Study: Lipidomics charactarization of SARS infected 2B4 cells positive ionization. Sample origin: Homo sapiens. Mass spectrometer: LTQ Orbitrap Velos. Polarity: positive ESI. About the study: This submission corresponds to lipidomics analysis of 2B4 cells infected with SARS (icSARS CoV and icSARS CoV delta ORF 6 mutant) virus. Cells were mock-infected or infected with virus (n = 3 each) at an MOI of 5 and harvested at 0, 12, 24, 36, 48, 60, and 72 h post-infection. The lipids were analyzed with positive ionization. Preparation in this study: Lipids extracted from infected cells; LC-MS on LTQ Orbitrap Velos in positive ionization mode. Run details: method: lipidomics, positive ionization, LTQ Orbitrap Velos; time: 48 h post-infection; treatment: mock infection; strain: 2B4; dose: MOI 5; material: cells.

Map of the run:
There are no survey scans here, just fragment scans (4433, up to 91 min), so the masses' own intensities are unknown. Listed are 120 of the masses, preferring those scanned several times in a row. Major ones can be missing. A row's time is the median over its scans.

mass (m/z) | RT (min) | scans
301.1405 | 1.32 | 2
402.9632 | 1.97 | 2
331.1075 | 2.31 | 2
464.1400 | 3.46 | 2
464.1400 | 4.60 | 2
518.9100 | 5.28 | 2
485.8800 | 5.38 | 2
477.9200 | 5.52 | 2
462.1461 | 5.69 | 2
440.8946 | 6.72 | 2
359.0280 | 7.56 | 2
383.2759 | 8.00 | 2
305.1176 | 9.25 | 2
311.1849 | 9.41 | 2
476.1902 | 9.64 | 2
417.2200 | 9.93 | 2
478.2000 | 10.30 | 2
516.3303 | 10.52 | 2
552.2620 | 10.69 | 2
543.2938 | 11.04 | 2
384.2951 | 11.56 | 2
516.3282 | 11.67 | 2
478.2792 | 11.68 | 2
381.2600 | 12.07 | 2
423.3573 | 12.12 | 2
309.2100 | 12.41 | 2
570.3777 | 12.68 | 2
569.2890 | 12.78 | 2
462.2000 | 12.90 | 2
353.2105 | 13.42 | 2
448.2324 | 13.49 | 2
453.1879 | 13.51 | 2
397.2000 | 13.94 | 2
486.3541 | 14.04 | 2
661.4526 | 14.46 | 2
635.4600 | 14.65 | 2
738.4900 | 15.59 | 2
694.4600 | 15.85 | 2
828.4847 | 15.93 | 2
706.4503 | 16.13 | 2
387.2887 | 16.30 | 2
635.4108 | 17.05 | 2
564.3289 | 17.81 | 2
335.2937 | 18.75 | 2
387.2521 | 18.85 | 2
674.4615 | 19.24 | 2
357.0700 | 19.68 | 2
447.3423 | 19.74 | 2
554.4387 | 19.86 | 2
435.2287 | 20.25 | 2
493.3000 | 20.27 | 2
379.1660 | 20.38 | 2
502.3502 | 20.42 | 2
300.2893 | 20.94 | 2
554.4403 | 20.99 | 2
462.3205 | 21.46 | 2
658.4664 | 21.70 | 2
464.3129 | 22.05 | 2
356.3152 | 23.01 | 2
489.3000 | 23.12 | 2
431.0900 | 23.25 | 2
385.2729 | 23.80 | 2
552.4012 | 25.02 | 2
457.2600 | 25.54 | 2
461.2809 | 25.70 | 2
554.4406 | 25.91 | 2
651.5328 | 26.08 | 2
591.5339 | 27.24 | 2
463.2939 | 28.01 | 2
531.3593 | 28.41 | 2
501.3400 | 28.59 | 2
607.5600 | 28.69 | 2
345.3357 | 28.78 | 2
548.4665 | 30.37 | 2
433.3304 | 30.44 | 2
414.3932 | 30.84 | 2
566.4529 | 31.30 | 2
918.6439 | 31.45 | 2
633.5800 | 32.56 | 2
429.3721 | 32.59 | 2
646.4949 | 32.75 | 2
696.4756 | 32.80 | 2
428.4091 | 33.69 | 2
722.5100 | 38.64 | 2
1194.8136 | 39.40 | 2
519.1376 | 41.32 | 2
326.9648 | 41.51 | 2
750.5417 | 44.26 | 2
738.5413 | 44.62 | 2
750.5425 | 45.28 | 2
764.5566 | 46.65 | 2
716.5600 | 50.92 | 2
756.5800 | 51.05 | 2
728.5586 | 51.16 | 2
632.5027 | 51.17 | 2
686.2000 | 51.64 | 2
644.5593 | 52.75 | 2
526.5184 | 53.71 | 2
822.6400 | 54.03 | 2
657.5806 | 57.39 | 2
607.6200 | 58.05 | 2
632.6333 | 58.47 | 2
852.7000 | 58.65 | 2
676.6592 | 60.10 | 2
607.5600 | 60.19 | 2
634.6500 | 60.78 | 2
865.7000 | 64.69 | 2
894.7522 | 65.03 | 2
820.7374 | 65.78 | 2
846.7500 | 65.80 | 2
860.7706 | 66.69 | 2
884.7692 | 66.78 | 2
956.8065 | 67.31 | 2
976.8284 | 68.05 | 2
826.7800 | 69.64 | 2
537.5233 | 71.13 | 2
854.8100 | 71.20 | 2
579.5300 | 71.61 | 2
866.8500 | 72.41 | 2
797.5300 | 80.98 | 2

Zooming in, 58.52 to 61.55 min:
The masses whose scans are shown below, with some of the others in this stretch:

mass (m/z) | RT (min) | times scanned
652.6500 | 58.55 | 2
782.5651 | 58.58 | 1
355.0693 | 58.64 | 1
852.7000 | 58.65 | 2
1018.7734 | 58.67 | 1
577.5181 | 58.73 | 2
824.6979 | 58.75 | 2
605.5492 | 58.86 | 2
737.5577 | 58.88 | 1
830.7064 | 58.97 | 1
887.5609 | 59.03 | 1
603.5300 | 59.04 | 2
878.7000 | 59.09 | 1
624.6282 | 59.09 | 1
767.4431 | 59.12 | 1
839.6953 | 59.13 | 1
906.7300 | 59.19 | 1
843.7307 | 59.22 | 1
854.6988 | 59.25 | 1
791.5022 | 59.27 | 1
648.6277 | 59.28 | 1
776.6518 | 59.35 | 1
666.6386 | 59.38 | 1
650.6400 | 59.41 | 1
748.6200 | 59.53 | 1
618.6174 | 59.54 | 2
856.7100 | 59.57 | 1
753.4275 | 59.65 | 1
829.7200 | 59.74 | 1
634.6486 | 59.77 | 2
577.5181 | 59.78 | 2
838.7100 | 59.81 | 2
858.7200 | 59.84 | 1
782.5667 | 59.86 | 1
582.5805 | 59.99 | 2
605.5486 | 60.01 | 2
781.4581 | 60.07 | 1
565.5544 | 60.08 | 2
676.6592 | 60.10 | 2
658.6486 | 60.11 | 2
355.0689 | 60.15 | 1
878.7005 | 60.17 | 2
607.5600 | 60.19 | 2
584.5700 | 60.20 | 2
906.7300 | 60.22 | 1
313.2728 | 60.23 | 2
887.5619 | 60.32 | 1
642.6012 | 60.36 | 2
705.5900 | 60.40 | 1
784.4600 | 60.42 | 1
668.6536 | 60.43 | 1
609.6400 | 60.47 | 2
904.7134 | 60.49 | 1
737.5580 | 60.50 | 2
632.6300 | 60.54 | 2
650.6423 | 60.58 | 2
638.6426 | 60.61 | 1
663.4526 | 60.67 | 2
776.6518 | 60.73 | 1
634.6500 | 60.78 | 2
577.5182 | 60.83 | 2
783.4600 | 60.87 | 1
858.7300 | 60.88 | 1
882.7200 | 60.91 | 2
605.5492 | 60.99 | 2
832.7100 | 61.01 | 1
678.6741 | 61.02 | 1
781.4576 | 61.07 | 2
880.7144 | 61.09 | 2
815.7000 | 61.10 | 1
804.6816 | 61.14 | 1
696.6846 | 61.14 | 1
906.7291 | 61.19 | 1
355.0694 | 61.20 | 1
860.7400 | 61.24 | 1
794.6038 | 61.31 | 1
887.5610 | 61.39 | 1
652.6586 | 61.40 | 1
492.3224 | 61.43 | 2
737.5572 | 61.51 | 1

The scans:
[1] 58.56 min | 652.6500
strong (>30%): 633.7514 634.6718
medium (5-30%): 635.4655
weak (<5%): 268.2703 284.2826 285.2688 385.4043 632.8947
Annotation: Tentative composition C42H84NO3+. The selected precursor is its M+2 isotope peak.

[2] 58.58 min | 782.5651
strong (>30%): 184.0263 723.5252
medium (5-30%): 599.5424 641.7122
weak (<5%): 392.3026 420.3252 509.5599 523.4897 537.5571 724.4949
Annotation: Tentative composition C42H82NNaO8P+. A better scan would help confirm this.

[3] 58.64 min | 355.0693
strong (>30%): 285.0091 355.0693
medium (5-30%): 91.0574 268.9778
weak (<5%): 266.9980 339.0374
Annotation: Reads as siloxane background ion. Confidence 0.95.

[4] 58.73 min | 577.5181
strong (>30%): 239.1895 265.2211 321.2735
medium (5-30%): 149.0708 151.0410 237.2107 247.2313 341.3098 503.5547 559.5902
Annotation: Tentative composition C37H69O4+. A better scan would help confirm this. Some main peaks are unassigned, so the spectrum may be mixed.

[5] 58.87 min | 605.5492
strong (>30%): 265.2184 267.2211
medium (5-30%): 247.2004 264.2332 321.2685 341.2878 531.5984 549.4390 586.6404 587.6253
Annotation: The ion is C39H73O4+. A better scan would help confirm this.

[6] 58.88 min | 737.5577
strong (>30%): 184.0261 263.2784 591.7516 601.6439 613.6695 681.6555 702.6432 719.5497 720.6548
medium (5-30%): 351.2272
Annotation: Tentative composition C42H78N2O6P+. A better scan would help confirm this. Some main peaks are unassigned, so the spectrum may be mixed.

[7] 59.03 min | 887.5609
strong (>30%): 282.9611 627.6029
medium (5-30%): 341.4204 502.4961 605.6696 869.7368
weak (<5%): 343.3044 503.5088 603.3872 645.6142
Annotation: Tentative composition C47H84O13P+. A better scan would help confirm this.

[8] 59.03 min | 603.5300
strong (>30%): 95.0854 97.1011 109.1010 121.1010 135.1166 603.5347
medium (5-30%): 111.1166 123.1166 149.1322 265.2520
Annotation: Ion C39H71O4+, likely [M+H-H2O]+ of C39H72O5; structure open. Confidence 0.89. Likely class: Glycerolipids.
Peak assignments:
- 95.0854 C7H11+
- 97.1011 C7H13+
- 109.1010 C8H13+
- 111.1166 C8H15+
- 121.1010 C9H13+
- 123.1166 C9H15+
- 135.1166 C10H15+
- 149.1322 C11H17+
- 265.2520 C18H33O+
- 603.5347 C39H71O4+ (precursor)

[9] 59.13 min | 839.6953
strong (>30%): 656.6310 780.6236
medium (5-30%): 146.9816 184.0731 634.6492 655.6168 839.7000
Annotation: Ion C47H97N2NaO6P+, likely [M+Na]+ of C47H97N2O6P; structure open. Confidence 0.76. Likely class: Sphingolipids.
Peak assignments:
- 146.9816 C2H5NaO4P+
- 634.6492 C42H84NO2+
- 780.6236 C44H88NNaO6P+ loss of C3H9N
- 839.7000 C47H97N2NaO6P+ (precursor)

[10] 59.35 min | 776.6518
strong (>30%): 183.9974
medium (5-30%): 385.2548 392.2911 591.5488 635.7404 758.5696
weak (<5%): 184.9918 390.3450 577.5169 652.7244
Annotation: The ion is C44H91NO7P+. A better scan would help confirm this. Some main peaks are unassigned, so the spectrum may be mixed.

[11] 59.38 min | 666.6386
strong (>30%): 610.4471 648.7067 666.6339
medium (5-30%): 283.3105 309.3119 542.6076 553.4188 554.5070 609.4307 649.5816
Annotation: Tentative composition C42H84NO4+. Some main peaks are unassigned, so the spectrum may be mixed.

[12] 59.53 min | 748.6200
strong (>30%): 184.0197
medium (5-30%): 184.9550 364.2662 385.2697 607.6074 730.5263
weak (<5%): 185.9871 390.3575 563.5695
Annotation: Tentative composition C42H87NO7P+. A better scan would help confirm this. Some main peaks are unassigned, so the spectrum may be mixed.

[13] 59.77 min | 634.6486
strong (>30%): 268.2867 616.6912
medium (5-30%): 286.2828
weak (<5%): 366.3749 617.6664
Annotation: Tentative composition C42H84NO2+. A better scan would help confirm this. Some main peaks are unassigned, so the spectrum may be mixed.

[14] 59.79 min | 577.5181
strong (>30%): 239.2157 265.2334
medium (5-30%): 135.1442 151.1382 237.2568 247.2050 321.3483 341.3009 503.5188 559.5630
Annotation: The ion is C37H69O4+. A better scan would help confirm this.

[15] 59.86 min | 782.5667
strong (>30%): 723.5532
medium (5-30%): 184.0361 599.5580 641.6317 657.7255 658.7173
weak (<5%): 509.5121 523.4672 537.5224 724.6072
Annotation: Tentative composition C42H82NNaO8P+. Confidence 0.89. Likely class: Glycerophospholipids. A better scan would help confirm this.
Peak assignments:
- 599.5580 C37H75O5+

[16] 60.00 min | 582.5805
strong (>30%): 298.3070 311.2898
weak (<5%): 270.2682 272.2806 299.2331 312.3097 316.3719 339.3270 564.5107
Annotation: The ion is C37H76NO3+. A better scan would help confirm this.

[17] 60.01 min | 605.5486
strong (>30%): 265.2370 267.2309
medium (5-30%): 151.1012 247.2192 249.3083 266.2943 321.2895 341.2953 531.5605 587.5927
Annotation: Tentative composition C39H73O4+.

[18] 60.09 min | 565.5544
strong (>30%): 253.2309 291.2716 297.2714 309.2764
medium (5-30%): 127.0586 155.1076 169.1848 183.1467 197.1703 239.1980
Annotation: Tentative composition C37H73O3+. This ion alone may not settle the call. Some main peaks are unassigned, so the spectrum may be mixed.

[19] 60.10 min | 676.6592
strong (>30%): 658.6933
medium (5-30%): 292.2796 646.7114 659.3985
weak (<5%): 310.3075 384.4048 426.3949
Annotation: The ion is C44H86NO3+. A better scan would help confirm this. Some main peaks are unassigned, so the spectrum may be mixed.

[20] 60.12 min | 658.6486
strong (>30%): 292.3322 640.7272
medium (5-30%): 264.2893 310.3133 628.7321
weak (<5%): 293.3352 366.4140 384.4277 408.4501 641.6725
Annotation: The ion is C44H84NO2+. A better scan would help confirm this. Some main peaks are unassigned, so the spectrum may be mixed.

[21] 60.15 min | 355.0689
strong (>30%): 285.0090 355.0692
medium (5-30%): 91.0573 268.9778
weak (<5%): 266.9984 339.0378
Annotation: Reads as siloxane background ion. Confidence 0.95.

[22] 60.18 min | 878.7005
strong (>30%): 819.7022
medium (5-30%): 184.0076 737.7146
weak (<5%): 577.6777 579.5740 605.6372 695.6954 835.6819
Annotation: Tentative composition C52H97NO7P+. A better scan would help confirm this.

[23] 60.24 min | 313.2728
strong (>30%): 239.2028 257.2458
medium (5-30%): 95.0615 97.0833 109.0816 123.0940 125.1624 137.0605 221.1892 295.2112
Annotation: Tentative composition C19H37O3+.

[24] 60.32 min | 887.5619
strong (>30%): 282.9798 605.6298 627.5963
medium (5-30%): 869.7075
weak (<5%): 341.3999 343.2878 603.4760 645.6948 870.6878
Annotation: Likely the lipid PI 38:4 (C47H83O13P, [M+H]+). A better scan would help confirm this. Confidence 0.71.

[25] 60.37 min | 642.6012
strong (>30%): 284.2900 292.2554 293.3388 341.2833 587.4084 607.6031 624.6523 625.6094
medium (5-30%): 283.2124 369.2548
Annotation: Tentative composition C39H80NO5+. Some main peaks are unassigned, so the spectrum may be mixed.

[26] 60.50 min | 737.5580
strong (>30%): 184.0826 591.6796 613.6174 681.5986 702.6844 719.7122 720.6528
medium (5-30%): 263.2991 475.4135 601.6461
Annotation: Tentative composition C42H78N2O6P+. A better scan would help confirm this. Some main peaks are unassigned, so the spectrum may be mixed.

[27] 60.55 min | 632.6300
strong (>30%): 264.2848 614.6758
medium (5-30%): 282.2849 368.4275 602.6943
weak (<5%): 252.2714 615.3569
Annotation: The ion is C42H82NO2+. A better scan would help confirm this. Some main peaks are unassigned, so the spectrum may be mixed.

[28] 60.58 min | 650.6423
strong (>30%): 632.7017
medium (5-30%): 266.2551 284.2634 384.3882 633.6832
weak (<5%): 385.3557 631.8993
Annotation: Tentative composition C42H84NO3+.

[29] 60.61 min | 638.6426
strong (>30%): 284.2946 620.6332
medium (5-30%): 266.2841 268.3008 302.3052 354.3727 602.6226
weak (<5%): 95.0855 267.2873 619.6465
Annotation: Likely the lipid Cer 41:0;O2 (C41H83NO3, [M+H]+). Confidence 0.82.
Peak assignments:
- 266.2841 C18H36N+
- 284.2946 C18H38NO+
- 302.3052 C18H40NO2+
- 354.3727 C23H48NO+
- 602.6226 C41H80NO+ loss of 2 H2O
- 620.6332 C41H82NO2+ loss of H2O

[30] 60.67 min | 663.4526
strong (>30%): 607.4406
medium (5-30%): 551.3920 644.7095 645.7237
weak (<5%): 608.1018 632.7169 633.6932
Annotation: The ion is C42H64O4P+. A better scan would help confirm this. Some main peaks are unassigned, so the spectrum may be mixed.

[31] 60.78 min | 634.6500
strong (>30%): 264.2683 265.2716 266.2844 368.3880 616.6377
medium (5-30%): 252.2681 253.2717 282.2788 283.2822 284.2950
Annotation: The ion is C42H84NO2+. Confidence 1.00.
Peak assignments:
- 252.2681 C17H34N+
- 264.2683 C18H34N+
- 266.2844 C18H36N+
- 282.2788 C18H36NO+
- 284.2950 C18H38NO+
- 368.3880 C24H50NO+
- 616.6377 C42H82NO+ loss of H2O

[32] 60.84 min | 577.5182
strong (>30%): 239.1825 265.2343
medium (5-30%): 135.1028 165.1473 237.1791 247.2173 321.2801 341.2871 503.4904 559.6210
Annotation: Tentative composition C37H69O4+. Some main peaks are unassigned, so the spectrum may be mixed.

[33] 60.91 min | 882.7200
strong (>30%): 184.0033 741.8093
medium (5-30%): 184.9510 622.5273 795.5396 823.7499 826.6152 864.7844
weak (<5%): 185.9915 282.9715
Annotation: Tentative composition C52H99NO7P+.

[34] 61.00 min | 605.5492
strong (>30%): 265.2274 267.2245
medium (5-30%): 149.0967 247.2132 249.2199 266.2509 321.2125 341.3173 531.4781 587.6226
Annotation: The ion is C39H73O4+. A better scan would help confirm this. Some main peaks are unassigned, so the spectrum may be mixed.

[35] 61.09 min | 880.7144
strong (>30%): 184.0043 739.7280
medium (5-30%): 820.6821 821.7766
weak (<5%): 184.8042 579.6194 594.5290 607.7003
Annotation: The ion is C52H99NO7P+. A better scan would help confirm this.

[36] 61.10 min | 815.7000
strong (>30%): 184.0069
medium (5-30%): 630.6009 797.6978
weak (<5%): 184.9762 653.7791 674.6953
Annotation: Tentative composition C47H96N2O6P+. A better scan would help confirm this.

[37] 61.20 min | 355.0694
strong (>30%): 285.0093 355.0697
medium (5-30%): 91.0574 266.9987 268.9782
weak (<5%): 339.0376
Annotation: Reads as siloxane background ion. Confidence 0.95.

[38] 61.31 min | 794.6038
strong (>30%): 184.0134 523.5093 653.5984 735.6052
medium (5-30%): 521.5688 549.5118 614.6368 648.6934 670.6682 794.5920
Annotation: Tentatively the lipid PC 38:3 (C46H86NO8P, [M+H-H2O]+). Confidence 0.58.
Peak assignments:
- 523.5093 C34H67O3+
- 653.5984 C41H82O3P+
- 735.6052 C45H84O5P+ loss of CHNO2

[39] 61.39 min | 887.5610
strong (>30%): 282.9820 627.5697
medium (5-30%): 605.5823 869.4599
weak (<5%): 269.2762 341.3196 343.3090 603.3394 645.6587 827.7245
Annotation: Tentatively the lipid PI 38:4 (C47H83O13P, [M+H]+). A better scan would help confirm this. Confidence 0.67.
Peak assignments:
- 341.3196 C25H41+
- 627.5697 C42H75O3+

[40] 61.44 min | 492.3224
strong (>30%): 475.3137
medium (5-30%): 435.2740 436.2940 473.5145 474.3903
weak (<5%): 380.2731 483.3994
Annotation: Tentative composition C28H47NO4P+. This ion alone may not settle the call. Some main peaks are unassigned, so the spectrum may be mixed.

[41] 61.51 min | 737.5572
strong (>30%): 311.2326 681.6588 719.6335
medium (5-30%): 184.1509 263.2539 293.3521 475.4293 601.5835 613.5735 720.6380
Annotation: Tentative composition C42H78N2O6P+. A better scan would help confirm this. Some main peaks are unassigned, so the spectrum may be mixed.

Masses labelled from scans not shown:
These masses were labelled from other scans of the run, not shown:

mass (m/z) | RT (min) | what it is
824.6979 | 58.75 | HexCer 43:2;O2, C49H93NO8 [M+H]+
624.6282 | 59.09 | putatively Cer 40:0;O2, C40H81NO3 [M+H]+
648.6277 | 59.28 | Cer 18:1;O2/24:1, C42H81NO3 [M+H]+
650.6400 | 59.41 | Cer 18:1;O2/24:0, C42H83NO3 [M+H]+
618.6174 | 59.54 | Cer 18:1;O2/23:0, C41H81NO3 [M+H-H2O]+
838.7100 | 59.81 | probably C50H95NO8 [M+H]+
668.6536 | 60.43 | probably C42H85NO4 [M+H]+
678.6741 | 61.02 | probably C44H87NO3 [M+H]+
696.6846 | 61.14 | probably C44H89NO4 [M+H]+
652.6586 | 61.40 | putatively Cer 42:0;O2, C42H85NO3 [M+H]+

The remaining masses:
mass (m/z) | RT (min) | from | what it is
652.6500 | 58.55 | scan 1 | perhaps an isotope peak of C42H84NO3+
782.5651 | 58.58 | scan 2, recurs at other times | tentatively C42H82NNaO8P+ (perhaps background, or a peak's tail)
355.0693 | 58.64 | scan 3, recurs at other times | probably a siloxane background ion (perhaps background, or a peak's tail)
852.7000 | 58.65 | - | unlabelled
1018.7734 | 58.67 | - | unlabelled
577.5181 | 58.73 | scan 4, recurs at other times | tentatively C37H69O4+ (the spectrum may be mixed) (perhaps background, or a peak's tail)
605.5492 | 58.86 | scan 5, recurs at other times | probably C39H73O4+ (perhaps background, or a peak's tail)
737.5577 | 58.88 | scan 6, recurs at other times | tentatively C42H78N2O6P+ (the spectrum may be mixed) (perhaps background, or a peak's tail)
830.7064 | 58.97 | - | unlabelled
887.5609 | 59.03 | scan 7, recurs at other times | tentatively C47H84O13P+ (perhaps background, or a peak's tail)
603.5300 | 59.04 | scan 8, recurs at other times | probably C39H72O5 [M+H-H2O]+ (perhaps background, or a peak's tail)
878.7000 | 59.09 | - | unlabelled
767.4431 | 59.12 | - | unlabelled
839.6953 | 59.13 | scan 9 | probably C47H97N2O6P [M+Na]+
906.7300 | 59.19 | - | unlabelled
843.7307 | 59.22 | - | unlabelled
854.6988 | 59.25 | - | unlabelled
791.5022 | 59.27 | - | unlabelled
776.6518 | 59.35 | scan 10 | probably C44H91NO7P+ (the spectrum may be mixed)
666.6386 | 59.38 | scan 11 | tentatively C42H84NO4+ (the spectrum may be mixed)
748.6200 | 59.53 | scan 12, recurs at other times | tentatively C42H87NO7P+ (the spectrum may be mixed) (perhaps background, or a peak's tail)
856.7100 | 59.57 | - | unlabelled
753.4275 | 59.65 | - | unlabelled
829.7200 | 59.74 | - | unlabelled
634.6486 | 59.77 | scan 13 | tentatively C42H84NO2+ (the spectrum may be mixed)
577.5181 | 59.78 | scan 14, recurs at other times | probably C37H69O4+ (perhaps background, or a peak's tail)
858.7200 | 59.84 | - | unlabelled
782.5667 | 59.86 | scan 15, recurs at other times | tentatively C42H82NNaO8P+ (perhaps background, or a peak's tail)
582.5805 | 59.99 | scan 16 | probably C37H76NO3+
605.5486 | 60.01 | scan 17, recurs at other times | tentatively C39H73O4+ (perhaps background, or a peak's tail)
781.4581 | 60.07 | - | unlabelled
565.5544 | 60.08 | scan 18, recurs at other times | tentatively C37H73O3+ (the spectrum may be mixed) (perhaps background, or a peak's tail)
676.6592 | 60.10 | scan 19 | probably C44H86NO3+ (the spectrum may be mixed)
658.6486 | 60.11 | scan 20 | probably C44H84NO2+ (the spectrum may be mixed)
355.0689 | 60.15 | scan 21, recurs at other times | probably a siloxane background ion (perhaps background, or a peak's tail)
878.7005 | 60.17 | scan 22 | tentatively C52H97NO7P+
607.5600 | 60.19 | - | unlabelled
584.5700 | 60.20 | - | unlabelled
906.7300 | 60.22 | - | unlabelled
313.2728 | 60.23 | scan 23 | tentatively C19H37O3+
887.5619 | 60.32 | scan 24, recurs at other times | likely PI 38:4, C47H83O13P [M+H]+ (perhaps background, or a peak's tail)
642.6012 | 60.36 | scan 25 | tentatively C39H80NO5+ (the spectrum may be mixed)
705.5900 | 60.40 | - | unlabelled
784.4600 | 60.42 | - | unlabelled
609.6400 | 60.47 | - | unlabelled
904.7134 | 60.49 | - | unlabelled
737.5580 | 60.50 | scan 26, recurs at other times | tentatively C42H78N2O6P+ (the spectrum may be mixed) (perhaps background, or a peak's tail)
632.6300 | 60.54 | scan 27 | probably C42H82NO2+ (the spectrum may be mixed)
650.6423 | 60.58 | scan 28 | tentatively C42H84NO3+
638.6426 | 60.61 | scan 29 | likely Cer 41:0;O2, C41H83NO3 [M+H]+
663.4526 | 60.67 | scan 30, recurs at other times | probably C42H64O4P+ (the spectrum may be mixed) (perhaps background, or a peak's tail)
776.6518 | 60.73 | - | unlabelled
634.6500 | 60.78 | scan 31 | C42H84NO2+
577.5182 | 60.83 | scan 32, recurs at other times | tentatively C37H69O4+ (the spectrum may be mixed) (perhaps background, or a peak's tail)
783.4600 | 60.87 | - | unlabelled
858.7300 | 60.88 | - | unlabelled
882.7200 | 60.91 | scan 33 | perhaps an isotope peak of C52H99NO7P+
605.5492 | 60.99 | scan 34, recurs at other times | probably C39H73O4+ (the spectrum may be mixed) (perhaps background, or a peak's tail)
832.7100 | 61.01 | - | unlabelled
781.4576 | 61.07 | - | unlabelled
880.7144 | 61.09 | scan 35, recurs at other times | probably C52H99NO7P+ (perhaps background, or a peak's tail)
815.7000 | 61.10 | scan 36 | tentatively C47H96N2O6P+
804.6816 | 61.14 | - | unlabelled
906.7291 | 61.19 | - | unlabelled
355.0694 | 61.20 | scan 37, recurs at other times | probably a siloxane background ion (perhaps background, or a peak's tail)
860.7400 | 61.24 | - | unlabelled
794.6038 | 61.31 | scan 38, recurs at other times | tentatively PC 38:3, C46H86NO8P [M+H-H2O]+ (perhaps background, or a peak's tail)
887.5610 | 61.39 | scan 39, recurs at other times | tentatively PI 38:4, C47H83O13P [M+H]+ (perhaps background, or a peak's tail)
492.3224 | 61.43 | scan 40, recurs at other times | tentatively C28H47NO4P+ (the spectrum may be mixed) (perhaps background, or a peak's tail)
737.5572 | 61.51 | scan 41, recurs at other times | tentatively C42H78N2O6P+ (the spectrum may be mixed) (perhaps background, or a peak's tail)